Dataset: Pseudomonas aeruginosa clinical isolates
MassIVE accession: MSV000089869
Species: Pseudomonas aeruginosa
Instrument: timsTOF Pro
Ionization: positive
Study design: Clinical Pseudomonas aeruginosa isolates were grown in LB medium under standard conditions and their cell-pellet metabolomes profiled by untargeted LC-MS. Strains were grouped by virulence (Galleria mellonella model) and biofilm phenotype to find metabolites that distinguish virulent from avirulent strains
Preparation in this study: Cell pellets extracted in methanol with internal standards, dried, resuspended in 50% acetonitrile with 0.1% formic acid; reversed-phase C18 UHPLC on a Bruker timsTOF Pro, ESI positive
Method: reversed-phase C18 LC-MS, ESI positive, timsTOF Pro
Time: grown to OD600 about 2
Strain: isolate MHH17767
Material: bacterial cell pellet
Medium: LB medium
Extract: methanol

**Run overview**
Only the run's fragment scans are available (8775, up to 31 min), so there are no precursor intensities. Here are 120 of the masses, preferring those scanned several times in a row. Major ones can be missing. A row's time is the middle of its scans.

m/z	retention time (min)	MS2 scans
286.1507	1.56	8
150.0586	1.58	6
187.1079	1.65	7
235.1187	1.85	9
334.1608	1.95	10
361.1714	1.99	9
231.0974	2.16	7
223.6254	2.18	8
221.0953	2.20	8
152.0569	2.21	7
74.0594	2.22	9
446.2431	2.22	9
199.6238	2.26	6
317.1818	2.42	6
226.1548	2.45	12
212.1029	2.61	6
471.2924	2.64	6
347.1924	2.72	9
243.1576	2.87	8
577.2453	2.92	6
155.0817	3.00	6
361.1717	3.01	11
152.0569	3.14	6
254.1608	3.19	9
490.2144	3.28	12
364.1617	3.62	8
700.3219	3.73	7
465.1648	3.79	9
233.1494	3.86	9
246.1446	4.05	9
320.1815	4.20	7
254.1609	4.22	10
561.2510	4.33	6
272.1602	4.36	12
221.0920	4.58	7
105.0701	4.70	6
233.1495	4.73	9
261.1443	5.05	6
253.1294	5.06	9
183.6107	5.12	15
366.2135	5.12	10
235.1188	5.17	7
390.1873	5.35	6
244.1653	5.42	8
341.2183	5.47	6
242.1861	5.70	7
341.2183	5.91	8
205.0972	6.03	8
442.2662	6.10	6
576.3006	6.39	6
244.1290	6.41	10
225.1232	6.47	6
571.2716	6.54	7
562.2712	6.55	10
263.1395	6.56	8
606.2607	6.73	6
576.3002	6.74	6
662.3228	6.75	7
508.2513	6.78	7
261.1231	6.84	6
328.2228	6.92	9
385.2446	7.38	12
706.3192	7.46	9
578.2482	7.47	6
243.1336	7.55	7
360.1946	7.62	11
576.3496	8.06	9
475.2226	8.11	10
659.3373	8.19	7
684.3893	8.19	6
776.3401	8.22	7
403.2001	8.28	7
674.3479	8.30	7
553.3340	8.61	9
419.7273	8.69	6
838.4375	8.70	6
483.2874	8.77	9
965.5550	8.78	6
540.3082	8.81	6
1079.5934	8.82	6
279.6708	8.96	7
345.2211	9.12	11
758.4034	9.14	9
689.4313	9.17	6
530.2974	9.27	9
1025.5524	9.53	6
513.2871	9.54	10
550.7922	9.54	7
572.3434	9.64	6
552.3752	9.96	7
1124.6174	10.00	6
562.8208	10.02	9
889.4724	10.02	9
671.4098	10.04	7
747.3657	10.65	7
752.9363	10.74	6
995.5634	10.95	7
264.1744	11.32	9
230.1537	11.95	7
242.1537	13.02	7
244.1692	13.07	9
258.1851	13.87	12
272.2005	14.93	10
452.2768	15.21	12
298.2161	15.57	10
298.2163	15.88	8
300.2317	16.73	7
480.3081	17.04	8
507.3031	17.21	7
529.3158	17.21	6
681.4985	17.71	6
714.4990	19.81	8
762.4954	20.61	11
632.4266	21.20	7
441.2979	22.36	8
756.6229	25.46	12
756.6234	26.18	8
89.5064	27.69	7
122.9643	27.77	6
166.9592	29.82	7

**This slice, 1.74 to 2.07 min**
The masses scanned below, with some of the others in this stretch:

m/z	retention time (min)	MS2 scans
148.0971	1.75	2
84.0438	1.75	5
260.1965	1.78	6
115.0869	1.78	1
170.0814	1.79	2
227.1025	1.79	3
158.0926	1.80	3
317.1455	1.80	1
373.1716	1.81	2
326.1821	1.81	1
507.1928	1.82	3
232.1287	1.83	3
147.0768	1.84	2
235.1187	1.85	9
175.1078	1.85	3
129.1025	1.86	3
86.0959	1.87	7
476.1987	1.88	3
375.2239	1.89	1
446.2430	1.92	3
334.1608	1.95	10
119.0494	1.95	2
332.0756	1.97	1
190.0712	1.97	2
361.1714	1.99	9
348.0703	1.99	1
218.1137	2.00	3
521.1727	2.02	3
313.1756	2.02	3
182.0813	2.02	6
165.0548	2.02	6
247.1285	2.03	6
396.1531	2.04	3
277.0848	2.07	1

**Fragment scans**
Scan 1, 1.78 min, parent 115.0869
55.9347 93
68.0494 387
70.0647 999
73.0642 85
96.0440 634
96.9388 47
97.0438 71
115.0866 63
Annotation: Ion C5H11N2O+, likely [M+H]+ of C5H10N2O; structure open. (p = 0.99).
Chance of each structure:
- 35% prolinamide, NC(=O)C1CCCN1 as [M+H]+
- 5% Ornithine, NCCCC(N)C(=O)O as [M+H-H2O]+
- 3% 3-aminopiperidin-2-one, NC1CCCNC1=O as [M+H]+
- 57% none of these
Peaks:
- 68.0494 C4H6N+
- 70.0647 C4H8N+
- 73.0642 C4H9O+
- 115.0866 C5H11N2O+ (precursor)

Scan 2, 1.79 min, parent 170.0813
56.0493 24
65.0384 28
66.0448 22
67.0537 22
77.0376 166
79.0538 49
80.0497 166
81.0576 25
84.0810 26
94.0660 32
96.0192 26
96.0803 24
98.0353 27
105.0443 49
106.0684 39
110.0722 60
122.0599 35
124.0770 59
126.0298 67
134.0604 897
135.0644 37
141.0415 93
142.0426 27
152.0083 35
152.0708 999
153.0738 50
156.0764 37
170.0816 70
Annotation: Ion C8H12NO3+, likely [M+H]+ of C8H11NO3; structure open. (p = 0.99).
Chance of each structure for C8H11NO3 [M+H]+:
- 49% pyridoxine, Cc1ncc(CO)c(CO)c1O
- 8% 5,6-bis(hydroxymethyl)-2-methylpyridin-3-ol, Cc1nc(CO)c(CO)cc1O
- 4% 2,5-bis(hydroxymethyl)-4-methylpyridin-3-ol, Cc1c(CO)cnc(CO)c1O
- 4% 3,5-bis(hydroxymethyl)-6-methyl-1H-pyridin-2-one, Cc1[nH]c(=O)c(CO)cc1CO
- 4% [4,5-bis(hydroxymethyl)-3-pyridinyl]methanol, OCc1cncc(CO)c1CO
- 31% none of these
Peaks:
- 79.0538 C6H7+
- 80.0497 C5H6N+
- 134.0604 C8H8NO+
- 152.0708 C8H10NO2+
- 170.0816 C8H12NO3+ (precursor)

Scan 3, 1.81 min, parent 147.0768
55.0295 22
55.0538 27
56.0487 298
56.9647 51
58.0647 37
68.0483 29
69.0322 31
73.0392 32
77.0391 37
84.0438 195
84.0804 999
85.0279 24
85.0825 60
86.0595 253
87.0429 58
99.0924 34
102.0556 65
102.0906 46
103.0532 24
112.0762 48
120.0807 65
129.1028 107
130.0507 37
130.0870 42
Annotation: Ion formula C5H11N2O3+; adduct and structure open.

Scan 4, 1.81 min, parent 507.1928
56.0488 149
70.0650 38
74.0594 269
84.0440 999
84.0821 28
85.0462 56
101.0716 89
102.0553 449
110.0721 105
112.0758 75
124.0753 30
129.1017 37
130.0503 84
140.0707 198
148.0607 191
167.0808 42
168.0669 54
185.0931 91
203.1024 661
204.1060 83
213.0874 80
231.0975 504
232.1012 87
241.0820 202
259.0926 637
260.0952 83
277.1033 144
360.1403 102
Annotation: Ion C19H31N4O12+, likely [M+H]+ of C19H30N4O12; structure open. (p = 0.99). Likely class: Polypeptides.
Chance of each structure for C19H30N4O12 [M+H]+:
- 11% CC(O)C(N)C(=O)NC(CCC(=O)O)C(=O)NC(CCC(=O)O)C(=O)NC(CCC(=O)O)C(=O)O (in silico)
- 89% none of these
Peaks:
- 56.0488 C3H6N+
- 74.0594 C3H8NO+
- 84.0440 C4H6NO+
- 101.0716 C4H9N2O+
- 102.0553 C4H8NO2+
- 110.0721 C5H8N3+
- 112.0758 C6H10NO+
- 130.0503 C5H8NO3+
- 140.0707 C7H10NO2+
- 148.0607 C5H10NO4+
- 167.0808 C8H11N2O2+
- 185.0931 C8H13N2O3+
- 203.1024 C8H15N2O4+
- 213.0874 C9H13N2O4+
- 231.0975 C9H15N2O5+
- 241.0820 C10H13N2O5+
- 259.0926 C10H15N2O6+
- 277.1033 C10H17N2O7+
- 360.1403 C14H22N3O8+

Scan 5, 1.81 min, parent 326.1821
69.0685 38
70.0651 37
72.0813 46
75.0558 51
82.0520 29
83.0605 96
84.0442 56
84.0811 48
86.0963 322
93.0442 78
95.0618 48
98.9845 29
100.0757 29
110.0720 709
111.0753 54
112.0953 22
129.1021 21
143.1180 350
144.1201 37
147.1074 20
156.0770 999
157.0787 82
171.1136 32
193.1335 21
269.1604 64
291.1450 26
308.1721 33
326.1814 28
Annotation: Tentatively CCC(C)C(NC(=O)CN)C(=O)NC(Cc1cnc[nH]1)C(=O)O or a related isomer (C14H23N5O4, [M+H]+). (p = 0.52). Likely class: Polypeptides.
Chance of each structure for C14H23N5O4 [M+H]+:
- 38% CCC(C)C(NC(=O)CN)C(=O)NC(Cc1cnc[nH]1)C(=O)O
- 5% CC(C)CC(NC(=O)CN)C(=O)NC(Cc1cnc[nH]1)C(=O)O
- 57% none of these
Peaks:
- 72.0813 C4H10N+
- 75.0558 C2H7N2O+
- 83.0605 C4H7N2+
- 84.0442 C4H6NO+
- 84.0811 C5H10N+
- 86.0963 C5H12N+
- 93.0442 C5H5N2+
- 110.0720 C5H8N3+
- 143.1180 C7H15N2O+
- 156.0770 C6H10N3O2+
- 269.1604 C12H21N4O3+
- 326.1814 C14H24N5O4+ (precursor)

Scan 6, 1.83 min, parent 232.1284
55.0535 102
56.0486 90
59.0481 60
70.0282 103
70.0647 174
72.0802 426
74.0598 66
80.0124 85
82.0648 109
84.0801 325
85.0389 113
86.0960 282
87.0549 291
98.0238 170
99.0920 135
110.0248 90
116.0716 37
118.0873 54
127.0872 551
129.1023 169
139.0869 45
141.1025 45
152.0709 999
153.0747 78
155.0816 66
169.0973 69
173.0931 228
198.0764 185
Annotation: Tentatively Asn-Val, CC(C)C(NC(=O)C(N)CC(N)=O)C(=O)O or a related isomer (C9H17N3O4, [M+H]+). (p = 0.68). Likely class: Carboxylic acids and derivatives.
Peaks:
- 55.0535 C4H7+
- 56.0486 C3H6N+
- 70.0282 C3H4NO+
- 70.0647 C4H8N+
- 72.0802 C4H10N+
- 74.0598 C3H8NO+
- 80.0124 C4H2NO+
- 82.0648 C5H8N+
- 84.0801 C5H10N+
- 85.0389 C3H5N2O+
- 86.0960 C5H12N+
- 87.0549 C3H7N2O+
- 98.0238 C4H4NO2+
- 99.0920 C5H11N2+
- 110.0248 C5H4NO2+
- 118.0873 C5H12NO2+
- 127.0872 C6H11N2O+
- 129.1023 C6H13N2O+
- 139.0869 C7H11N2O+
- 141.1025 C7H13N2O+
- 152.0709 C8H10NO2+
- 155.0816 C7H11N2O2+
- 169.0973 C8H13N2O2+
- 173.0931 C7H13N2O3+

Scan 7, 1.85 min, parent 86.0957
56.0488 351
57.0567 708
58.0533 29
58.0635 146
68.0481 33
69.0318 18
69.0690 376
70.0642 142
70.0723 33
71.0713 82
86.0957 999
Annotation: Neutral losses: NH3 to 69.0690, C2H4 to 58.0635. Tentative formulas, best first: C5H12N+ 0.63. Top candidate: [M+H]+ of C5H11N. If C5H12N+: fragments: 69.0690 C5H9+, 56.0488 C3H6N+.

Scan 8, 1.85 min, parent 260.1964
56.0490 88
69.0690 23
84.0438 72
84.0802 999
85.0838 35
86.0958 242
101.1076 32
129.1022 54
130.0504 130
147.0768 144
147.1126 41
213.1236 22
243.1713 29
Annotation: Ion C12H26N3O3+, likely [M+H]+ of C12H25N3O3; structure open. (p = 0.99). Likely class: Carboxylic acids and derivatives.
Chance of each structure for C12H25N3O3 [M+H]+:
- 9% Lysyl-Isoleucine, CCC(C)C(NC(=O)C(N)CCCCN)C(=O)O
- 5% isoleucyl-lysine, CCC(C)C(N)C(=O)NC(CCCCN)C(=O)O
- 5% H-Lys-Leu-OH, CC(C)CC(NC(=O)C(N)CCCCN)C(=O)O
- 3% 6-amino-2-(2-aminohexanoylamino)hexanoic acid, CCCCC(N)C(=O)NC(CCCCN)C(=O)O
- 78% none of these
Peaks:
- 56.0490 C3H6N+
- 84.0438 C4H6NO+
- 84.0802 C5H10N+
- 86.0958 C5H12N+
- 129.1022 C6H13N2O+
- 130.0504 C5H8NO3+
- 147.0768 C5H11N2O3+
- 147.1126 C6H15N2O2+

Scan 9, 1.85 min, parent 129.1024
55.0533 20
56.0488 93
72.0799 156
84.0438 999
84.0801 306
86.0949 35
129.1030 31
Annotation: Ion formula C6H13N2O+; adduct and structure open. May be an in-source fragment. (p = 1.00).
Peaks:
- 56.0488 C3H6N+
- 72.0799 C4H10N+
- 84.0438 C4H6NO+
- 84.0801 C5H10N+
- 129.1030 C6H13N2O+ (precursor)

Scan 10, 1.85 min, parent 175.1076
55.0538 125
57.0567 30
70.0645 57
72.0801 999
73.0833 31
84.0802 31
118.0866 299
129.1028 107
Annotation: Neutral formula C7H14N2O3 ([M+H]+); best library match Gly-Val, SMILES CC(C)C(NC(=O)CN)C(=O)O. Class: Organic acids and derivatives > Carboxylic acids and derivatives.
Peaks:
- 55.0538 C4H7+
- 72.0801 C4H10N+ valine immonium
- 118.0866 C5H12NO2+ from *NC(C(=O)O)C(C)C
- 129.1028 C6H13N2O+

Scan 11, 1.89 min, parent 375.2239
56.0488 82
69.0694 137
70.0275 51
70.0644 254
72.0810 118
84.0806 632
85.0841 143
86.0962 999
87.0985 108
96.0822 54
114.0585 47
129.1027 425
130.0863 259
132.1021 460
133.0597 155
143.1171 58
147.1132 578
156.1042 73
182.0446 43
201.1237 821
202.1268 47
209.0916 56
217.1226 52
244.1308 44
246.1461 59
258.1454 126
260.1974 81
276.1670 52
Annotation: Ion C16H31N4O6+, likely [M+H]+ of C16H30N4O6; structure open. (p = 0.95). Likely class: Polypeptides.
Chance of each structure for C16H30N4O6 [M+H]+:
- 43% aspartylisoleucyllysine, CCC(C)C(NC(=O)C(N)CC(=O)O)C(=O)NC(CCCCN)C(=O)O
- 57% none of these
Peaks:
- 56.0488 C3H6N+
- 69.0694 C5H9+
- 70.0644 C4H8N+
- 72.0810 C4H10N+
- 84.0806 C5H10N+
- 86.0962 C5H12N+
- 129.1027 C6H13N2O+
- 130.0863 C6H12NO2+
- 132.1021 C6H14NO2+
- 143.1171 C7H15N2O+
- 147.1132 C6H15N2O2+
- 182.0446 C8H8NO4+
- 201.1237 C9H17N2O3+
- 217.1226 C14H17O2+
- 258.1454 C11H20N3O4+
- 260.1974 C12H26N3O3+

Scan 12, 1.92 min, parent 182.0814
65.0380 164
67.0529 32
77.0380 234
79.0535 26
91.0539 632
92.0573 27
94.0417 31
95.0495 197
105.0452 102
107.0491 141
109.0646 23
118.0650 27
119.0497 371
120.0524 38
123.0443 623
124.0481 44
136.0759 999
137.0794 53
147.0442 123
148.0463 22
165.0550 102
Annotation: C9H11NO3, seen as [M+H]+. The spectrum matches Tyrosine, NC(Cc1ccc(O)cc1)C(=O)O (MSI level 2). (Organic acids and derivatives > Carboxylic acids and derivatives).
Peaks:
- 65.0380 C5H5+
- 77.0380 C6H5+ phenyl
- 91.0539 C7H7+ benzyl/tropylium
- 95.0495 C6H7O+ from *c1ccc(O)cc1
- 107.0491 C7H7O+ hydroxybenzyl
- 109.0646 C7H9O+ from *Cc1ccc(O)cc1
- 118.0650 C8H8N+
- 119.0497 C8H7O+
- 123.0443 C7H7O2+
- 136.0759 C8H10NO+ tyrosine immonium
- 147.0442 C9H7O2+
- 165.0550 C9H9O3+

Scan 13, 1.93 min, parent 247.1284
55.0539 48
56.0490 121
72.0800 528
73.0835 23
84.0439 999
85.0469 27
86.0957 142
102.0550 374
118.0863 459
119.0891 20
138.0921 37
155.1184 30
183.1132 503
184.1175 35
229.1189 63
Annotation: Tentatively H-glu-val-oh, CC(C)C(NC(=O)C(N)CCC(=O)O)C(=O)O or a related isomer (C10H18N2O5, [M+H]+). (p = 0.65). Likely class: Carboxylic acids and derivatives.
Peaks:
- 55.0539 C4H7+
- 56.0490 C3H6N+
- 72.0800 C4H10N+
- 84.0439 C4H6NO+
- 86.0957 C5H12N+
- 102.0550 C4H8NO2+
- 118.0863 C5H12NO2+
- 183.1132 C9H15N2O2+
- 229.1189 C10H17N2O4+

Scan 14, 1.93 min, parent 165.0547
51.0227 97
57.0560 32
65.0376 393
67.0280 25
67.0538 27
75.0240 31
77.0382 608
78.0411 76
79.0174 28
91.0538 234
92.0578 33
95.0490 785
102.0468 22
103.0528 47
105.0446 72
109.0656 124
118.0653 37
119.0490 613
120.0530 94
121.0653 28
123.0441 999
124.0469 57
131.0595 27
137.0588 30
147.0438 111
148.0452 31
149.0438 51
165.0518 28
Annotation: Comes out with scan 12, and the two masses fit one molecule, C9H11NO3, as [M+H]+ there and [M+H-NH3]+ here. The ion is then C9H9O3+.
Peaks:
- 77.0382 C6H5+
- 91.0538 C7H7+
- 95.0490 C6H7O+
- 109.0656 C7H9O+
- 119.0490 C8H7O+
- 121.0653 C8H9O+
- 123.0441 C7H7O2+
- 147.0438 C9H7O2+

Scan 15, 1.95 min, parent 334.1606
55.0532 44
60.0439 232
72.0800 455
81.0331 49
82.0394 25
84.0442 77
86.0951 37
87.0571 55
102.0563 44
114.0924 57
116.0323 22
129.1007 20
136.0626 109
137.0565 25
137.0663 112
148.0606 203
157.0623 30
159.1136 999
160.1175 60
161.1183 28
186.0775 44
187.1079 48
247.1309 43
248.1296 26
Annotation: Tentatively Ser-Val-Glu, CC(C)C(NC(=O)C(N)CO)C(=O)NC(CCC(=O)O)C(=O)O or a related isomer (C13H23N3O7, [M+H]+). (p = 0.52).
Peaks:
- 60.0439 C2H6NO+
- 72.0800 C4H10N+
- 81.0331 C5H5O+
- 84.0442 C4H6NO+
- 114.0924 C6H12NO+
- 136.0626 C7H8N2O+•
- 148.0606 C5H10NO4+
- 159.1136 C7H15N2O2+
- 187.1079 C8H15N2O3+

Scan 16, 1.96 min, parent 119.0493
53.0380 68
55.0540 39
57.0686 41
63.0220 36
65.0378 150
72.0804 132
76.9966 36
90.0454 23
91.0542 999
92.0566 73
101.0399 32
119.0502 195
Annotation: Tentative composition C8H7O+. May be an in-source fragment. (p = 0.84).
Peaks:
- 53.0380 C4H5+
- 65.0378 C5H5+
- 91.0542 C7H7+
- 119.0502 C8H7O+ (precursor)

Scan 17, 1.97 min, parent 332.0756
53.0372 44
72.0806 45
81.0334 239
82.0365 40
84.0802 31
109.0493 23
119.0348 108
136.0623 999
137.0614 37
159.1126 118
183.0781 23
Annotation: Tentatively Deoxyadenosine monophosphate, Nc1ncnc2c1ncn2C1CC(O)C(COP(=O)(O)O)O1 or a related isomer (C10H14N5O6P, [M+H]+). (p = 0.65).
Chance of each structure for C10H14N5O6P [M+H]+:
- 38% Deoxyadenosine monophosphate, Nc1ncnc2c1ncn2C1CC(O)C(COP(=O)(O)O)O1
- 4% Nc1ncc2ncn(C3CC(O)C(COP(=O)(O)O)O3)c2n1
- 58% none of these
Peaks:
- 72.0806 C4H10N+
- 81.0334 C5H5O+
- 136.0623 C5H6N5+
- 159.1126 C7H15N2O2+

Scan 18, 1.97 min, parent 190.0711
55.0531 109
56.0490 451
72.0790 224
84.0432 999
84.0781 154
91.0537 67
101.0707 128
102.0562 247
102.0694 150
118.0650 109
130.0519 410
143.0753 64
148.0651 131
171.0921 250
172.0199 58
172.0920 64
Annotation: Ion C7H12NO5+, likely [M+H]+ of C7H11NO5; structure open.

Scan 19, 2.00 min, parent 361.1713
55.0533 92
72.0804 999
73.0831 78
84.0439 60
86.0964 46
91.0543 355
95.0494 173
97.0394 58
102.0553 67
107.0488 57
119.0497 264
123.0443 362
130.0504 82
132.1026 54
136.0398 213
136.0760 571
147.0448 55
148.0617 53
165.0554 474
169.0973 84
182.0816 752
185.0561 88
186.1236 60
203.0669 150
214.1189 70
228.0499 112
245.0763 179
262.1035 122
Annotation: Tentatively Val-Asn-Glu, CC(C)C(N)C(=O)NC(CC(N)=O)C(=O)NC(CCC(=O)O)C(=O)O or a related isomer (C14H24N4O7, [M+H]+). (p = 0.52).
Chance of each structure for C14H24N4O7 [M+H]+:
- 42% Val-Asn-Glu, CC(C)C(N)C(=O)NC(CC(N)=O)C(=O)NC(CCC(=O)O)C(=O)O
- 58% none of these
Peaks:
- 72.0804 C4H10N+
- 84.0439 C4H6NO+
- 86.0964 C5H12N+
- 91.0543 C7H7+
- 95.0494 C6H7O+
- 97.0394 C4H5N2O+
- 102.0553 C4H8NO2+
- 107.0488 C7H7O+
- 119.0497 C8H7O+
- 123.0443 C7H7O2+
- 130.0504 C5H8NO3+
- 132.1026 C6H14NO2+
- 136.0398 C7H6NO2+
- 136.0760 C8H10NO+
- 147.0448 C9H7O2+
- 165.0554 C9H9O3+
- 169.0973 C8H13N2O2+
- 182.0816 C9H12NO3+
- 185.0561 C7H9N2O4+
- 186.1236 C8H16N3O2+
- 203.0669 C7H11N2O5+
- 214.1189 C9H16N3O3+
- 228.0499 C9H10NO6+
- 245.0763 C9H13N2O6+
- 262.1035 C9H16N3O6+

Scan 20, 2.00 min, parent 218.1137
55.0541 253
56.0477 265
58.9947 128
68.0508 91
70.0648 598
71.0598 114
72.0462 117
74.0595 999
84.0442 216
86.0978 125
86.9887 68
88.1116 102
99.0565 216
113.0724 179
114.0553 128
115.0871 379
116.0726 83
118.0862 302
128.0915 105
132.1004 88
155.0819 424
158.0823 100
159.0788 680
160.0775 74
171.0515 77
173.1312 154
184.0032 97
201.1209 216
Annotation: Ion C8H16N3O4+, likely [M+H]+ of C8H15N3O4; structure open. (p = 0.91). Likely class: Carboxylic acids and derivatives.
Chance of each structure for C8H15N3O4 [M+H]+:
- 34% Acetylcitrulline, CC(=O)NC(CCCNC(N)=O)C(=O)O
- 66% none of these
Peaks:
- 55.0541 C4H7+
- 70.0648 C4H8N+
- 71.0598 C3H7N2+
- 74.0595 C3H8NO+
- 84.0442 C4H6NO+
- 88.1116 C5H14N+
- 114.0553 C5H8NO2+
- 115.0871 C5H11N2O+
- 118.0862 C5H12NO2+
- 155.0819 C7H11N2O2+
- 158.0823 C7H12NO3+

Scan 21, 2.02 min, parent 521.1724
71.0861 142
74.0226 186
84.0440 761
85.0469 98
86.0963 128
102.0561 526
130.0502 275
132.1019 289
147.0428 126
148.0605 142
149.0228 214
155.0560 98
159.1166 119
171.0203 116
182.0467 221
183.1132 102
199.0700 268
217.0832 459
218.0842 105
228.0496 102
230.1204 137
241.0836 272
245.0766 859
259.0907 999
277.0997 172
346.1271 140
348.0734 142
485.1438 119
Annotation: Ion C19H29N4O13+, likely [M+H]+ of C19H28N4O13; structure open. (p = 0.94). Likely class: Polypeptides.
Chance of each structure for C19H28N4O13 [M+H]+:
- 7% NC(CC(=O)O)C(=O)NC(CCC(=O)O)C(=O)NC(CCC(=O)O)C(=O)NC(CCC(=O)O)C(=O)O (in silico)
- 3% NC(CC(=O)NC(CCC(=O)O)C(=O)NC(CCC(=O)O)C(=O)NC(CCC(=O)O)C(=O)O)C(=O)O (in silico)
- 90% none of these
Peaks:
- 71.0861 C5H11+
- 84.0440 C4H6NO+
- 86.0963 C5H12N+
- 130.0502 C5H8NO3+
- 132.1019 C6H14NO2+
- 147.0428 C7H5N3O+•
- 148.0605 C5H10NO4+
- 149.0228 C8H5O3+
- 159.1166 C12H15+
- 182.0467 C11H6N2O+•
- 183.1132 C9H15N2O2+
- 217.0832 C8H13N2O5+
- 228.0496 C9H10NO6+
- 241.0836 C10H13N2O5+
- 245.0766 C9H13N2O6+
- 277.0997 C5H17N4O9+
- 348.0734 C16H14NO8+

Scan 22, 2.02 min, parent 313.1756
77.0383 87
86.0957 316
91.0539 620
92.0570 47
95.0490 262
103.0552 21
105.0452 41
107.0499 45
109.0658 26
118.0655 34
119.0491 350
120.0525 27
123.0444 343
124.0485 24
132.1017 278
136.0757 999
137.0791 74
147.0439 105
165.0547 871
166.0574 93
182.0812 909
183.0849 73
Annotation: Tentative formulas, best first: C15H25N2O5+ 0.57. Top candidate: [M+H]+ of C15H24N2O5. If C15H25N2O5+: fragment formulas: 182.0812 C9H12NO3+, 165.0547 C9H9O3+, 147.0439 C9H7O2+, 136.0757 C8H10NO+, 132.1017 C6H14NO2+, 123.0444 C7H7O2+, 119.0491 C8H7O+, 107.0499 C7H7O+, 105.0452 C6H5N2+, 95.0490 C6H7O+, 91.0539 C7H7+, 86.0957 C5H12N+, 77.0383 C6H5+. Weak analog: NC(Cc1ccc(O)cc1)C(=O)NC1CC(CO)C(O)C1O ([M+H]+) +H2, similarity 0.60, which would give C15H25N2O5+.

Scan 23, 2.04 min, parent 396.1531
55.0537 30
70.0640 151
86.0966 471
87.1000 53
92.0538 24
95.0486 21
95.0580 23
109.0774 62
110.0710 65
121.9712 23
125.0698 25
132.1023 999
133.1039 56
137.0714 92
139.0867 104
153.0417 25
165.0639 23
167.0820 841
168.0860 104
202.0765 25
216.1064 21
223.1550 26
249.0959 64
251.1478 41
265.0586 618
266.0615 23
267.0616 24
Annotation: Low-mass fragments fit 137.0714 C7H9N2O+, 132.1023 C6H14NO2+, 110.0710 C5H8N3+, 86.0966 C5H12N+. Tentative formulas, best first: C14H27N3O8P+ 0.16.

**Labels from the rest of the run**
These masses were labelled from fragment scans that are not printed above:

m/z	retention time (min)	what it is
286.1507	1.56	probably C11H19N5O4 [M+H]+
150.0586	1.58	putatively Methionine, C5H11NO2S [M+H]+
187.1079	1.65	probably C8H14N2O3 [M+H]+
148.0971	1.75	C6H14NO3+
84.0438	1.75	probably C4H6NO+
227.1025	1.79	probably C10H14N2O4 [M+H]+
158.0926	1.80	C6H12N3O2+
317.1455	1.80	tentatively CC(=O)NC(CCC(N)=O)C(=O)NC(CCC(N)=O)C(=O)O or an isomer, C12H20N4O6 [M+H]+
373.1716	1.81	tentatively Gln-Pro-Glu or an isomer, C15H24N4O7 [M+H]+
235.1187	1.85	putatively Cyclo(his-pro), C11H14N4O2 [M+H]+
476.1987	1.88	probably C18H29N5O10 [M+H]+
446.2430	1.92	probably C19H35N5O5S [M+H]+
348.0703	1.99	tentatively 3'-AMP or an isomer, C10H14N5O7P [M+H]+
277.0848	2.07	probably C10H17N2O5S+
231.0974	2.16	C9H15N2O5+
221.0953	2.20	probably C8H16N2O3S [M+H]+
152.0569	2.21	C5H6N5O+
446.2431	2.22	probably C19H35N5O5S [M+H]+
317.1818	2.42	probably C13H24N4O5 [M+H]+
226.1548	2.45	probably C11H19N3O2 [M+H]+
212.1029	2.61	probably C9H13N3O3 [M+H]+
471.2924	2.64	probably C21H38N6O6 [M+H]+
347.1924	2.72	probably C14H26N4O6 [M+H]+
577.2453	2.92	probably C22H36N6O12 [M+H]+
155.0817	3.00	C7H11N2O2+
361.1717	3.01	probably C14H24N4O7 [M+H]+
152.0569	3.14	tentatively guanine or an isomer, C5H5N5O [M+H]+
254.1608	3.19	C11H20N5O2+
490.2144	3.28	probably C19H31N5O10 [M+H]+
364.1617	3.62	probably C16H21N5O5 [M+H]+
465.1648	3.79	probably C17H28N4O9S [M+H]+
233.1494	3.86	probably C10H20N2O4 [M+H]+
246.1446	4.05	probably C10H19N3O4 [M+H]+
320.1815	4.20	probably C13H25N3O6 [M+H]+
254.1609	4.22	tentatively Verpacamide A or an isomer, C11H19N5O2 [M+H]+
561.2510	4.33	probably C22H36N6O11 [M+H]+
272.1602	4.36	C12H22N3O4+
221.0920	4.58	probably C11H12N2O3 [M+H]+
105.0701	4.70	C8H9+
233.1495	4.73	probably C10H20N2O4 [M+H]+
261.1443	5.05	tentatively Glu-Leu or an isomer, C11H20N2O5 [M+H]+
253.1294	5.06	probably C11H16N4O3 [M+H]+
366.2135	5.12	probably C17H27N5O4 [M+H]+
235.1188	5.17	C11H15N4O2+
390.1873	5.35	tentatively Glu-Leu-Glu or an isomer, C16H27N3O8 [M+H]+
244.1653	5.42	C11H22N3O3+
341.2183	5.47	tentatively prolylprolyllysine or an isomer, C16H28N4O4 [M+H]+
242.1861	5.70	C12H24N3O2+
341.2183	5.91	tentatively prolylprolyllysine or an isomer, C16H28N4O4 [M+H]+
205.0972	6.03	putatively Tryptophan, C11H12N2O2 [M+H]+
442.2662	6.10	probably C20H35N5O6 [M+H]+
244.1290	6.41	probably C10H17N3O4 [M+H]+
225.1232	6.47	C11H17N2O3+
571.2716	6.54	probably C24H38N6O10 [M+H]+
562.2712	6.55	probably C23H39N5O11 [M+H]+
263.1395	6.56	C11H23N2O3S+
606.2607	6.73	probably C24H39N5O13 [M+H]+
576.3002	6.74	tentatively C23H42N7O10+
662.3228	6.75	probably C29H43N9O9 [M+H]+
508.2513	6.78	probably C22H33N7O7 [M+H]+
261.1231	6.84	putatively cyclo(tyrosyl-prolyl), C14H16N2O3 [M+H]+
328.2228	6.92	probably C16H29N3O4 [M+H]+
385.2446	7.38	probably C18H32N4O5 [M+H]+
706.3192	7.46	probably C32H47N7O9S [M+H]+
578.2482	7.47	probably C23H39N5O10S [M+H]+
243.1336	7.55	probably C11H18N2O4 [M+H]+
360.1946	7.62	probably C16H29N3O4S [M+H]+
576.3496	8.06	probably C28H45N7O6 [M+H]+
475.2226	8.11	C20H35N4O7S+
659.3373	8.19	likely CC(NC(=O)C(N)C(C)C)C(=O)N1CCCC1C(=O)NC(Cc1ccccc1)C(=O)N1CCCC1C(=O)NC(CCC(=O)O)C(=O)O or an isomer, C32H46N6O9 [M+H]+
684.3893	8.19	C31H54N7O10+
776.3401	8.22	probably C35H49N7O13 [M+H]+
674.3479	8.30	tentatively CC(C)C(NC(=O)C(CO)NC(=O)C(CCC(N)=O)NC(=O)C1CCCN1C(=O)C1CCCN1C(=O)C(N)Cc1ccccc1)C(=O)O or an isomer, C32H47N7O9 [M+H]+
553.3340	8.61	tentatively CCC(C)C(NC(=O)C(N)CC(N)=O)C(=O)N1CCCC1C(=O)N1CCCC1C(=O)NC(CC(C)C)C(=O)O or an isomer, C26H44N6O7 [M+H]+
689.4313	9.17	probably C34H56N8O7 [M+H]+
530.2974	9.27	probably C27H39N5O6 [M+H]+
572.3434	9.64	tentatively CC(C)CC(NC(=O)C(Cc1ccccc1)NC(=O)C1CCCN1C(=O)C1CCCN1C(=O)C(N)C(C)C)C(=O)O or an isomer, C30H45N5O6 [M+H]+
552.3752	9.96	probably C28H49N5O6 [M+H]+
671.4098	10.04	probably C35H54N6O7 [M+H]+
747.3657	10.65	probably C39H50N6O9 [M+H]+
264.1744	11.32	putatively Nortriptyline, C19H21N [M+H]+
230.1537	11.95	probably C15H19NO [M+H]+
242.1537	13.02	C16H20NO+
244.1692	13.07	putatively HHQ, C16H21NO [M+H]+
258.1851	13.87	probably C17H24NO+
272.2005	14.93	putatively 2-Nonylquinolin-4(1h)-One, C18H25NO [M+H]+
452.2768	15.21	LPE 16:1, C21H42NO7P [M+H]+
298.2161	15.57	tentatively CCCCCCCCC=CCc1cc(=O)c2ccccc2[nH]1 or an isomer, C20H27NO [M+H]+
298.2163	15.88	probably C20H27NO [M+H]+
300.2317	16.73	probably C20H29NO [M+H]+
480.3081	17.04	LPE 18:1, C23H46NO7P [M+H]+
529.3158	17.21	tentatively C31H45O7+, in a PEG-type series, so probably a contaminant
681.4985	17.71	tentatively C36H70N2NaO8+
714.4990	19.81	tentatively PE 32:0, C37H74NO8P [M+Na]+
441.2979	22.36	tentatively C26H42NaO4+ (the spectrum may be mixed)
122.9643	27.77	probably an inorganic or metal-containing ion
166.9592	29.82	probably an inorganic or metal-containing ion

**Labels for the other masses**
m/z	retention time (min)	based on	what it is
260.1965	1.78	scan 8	probably C12H25N3O3 [M+H]+
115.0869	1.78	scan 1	probably C5H10N2O [M+H]+
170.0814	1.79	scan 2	probably C8H11NO3 [M+H]+
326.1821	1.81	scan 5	tentatively CCC(C)C(NC(=O)CN)C(=O)NC(Cc1cnc[nH]1)C(=O)O or an isomer, C14H23N5O4 [M+H]+
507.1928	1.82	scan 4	probably C19H30N4O12 [M+H]+
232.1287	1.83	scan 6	tentatively Asn-Val or an isomer, C9H17N3O4 [M+H]+
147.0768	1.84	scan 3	probably C5H11N2O3+
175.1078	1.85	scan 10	putatively Gly-Val, C7H14N2O3 [M+H]+
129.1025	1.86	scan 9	C6H13N2O+
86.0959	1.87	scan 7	not assigned
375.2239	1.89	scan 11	probably C16H30N4O6 [M+H]+
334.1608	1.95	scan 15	tentatively Ser-Val-Glu or an isomer, C13H23N3O7 [M+H]+
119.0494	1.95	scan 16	tentatively C8H7O+
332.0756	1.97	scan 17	tentatively Deoxyadenosine monophosphate or an isomer, C10H14N5O6P [M+H]+
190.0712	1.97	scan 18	probably C7H11NO5 [M+H]+
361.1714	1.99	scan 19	tentatively Val-Asn-Glu or an isomer, C14H24N4O7 [M+H]+
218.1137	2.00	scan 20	probably C8H15N3O4 [M+H]+
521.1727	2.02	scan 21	probably C19H28N4O13 [M+H]+
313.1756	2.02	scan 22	not assigned
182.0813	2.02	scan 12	putatively Tyrosine, C9H11NO3 [M+H]+
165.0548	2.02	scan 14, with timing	probably [M+H-NH3]+ of the molecule that gives 182.0813 (putatively Tyrosine)
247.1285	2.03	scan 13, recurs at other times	tentatively H-glu-val-oh or an isomer, C10H18N2O5 [M+H]+ (perhaps background, or a peak's tail)
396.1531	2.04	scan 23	not assigned
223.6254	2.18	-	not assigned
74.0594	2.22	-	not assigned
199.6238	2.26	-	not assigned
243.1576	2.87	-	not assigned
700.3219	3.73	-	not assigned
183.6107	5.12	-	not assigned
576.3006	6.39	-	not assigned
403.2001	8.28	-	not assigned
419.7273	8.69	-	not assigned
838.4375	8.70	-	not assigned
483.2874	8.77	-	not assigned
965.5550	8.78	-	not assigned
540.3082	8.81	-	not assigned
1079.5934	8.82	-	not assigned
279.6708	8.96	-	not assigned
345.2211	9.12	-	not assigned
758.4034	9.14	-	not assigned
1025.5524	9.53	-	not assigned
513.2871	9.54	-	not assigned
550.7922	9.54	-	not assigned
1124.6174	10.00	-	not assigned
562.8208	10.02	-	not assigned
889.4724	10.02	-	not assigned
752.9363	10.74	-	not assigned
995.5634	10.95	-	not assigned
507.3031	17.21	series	likely a PEG-type polymer or detergent, one of a series 44.026 Da apart in neutral mass
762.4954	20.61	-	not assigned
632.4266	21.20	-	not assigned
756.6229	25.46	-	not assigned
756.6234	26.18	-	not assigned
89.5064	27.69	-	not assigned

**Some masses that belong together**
- At 2.02 min, 2 masses probably come from one molecule, putatively Tyrosine (C9H11NO3): 182.0813 [M+H]+ and 165.0548 [M+H-NH3]+.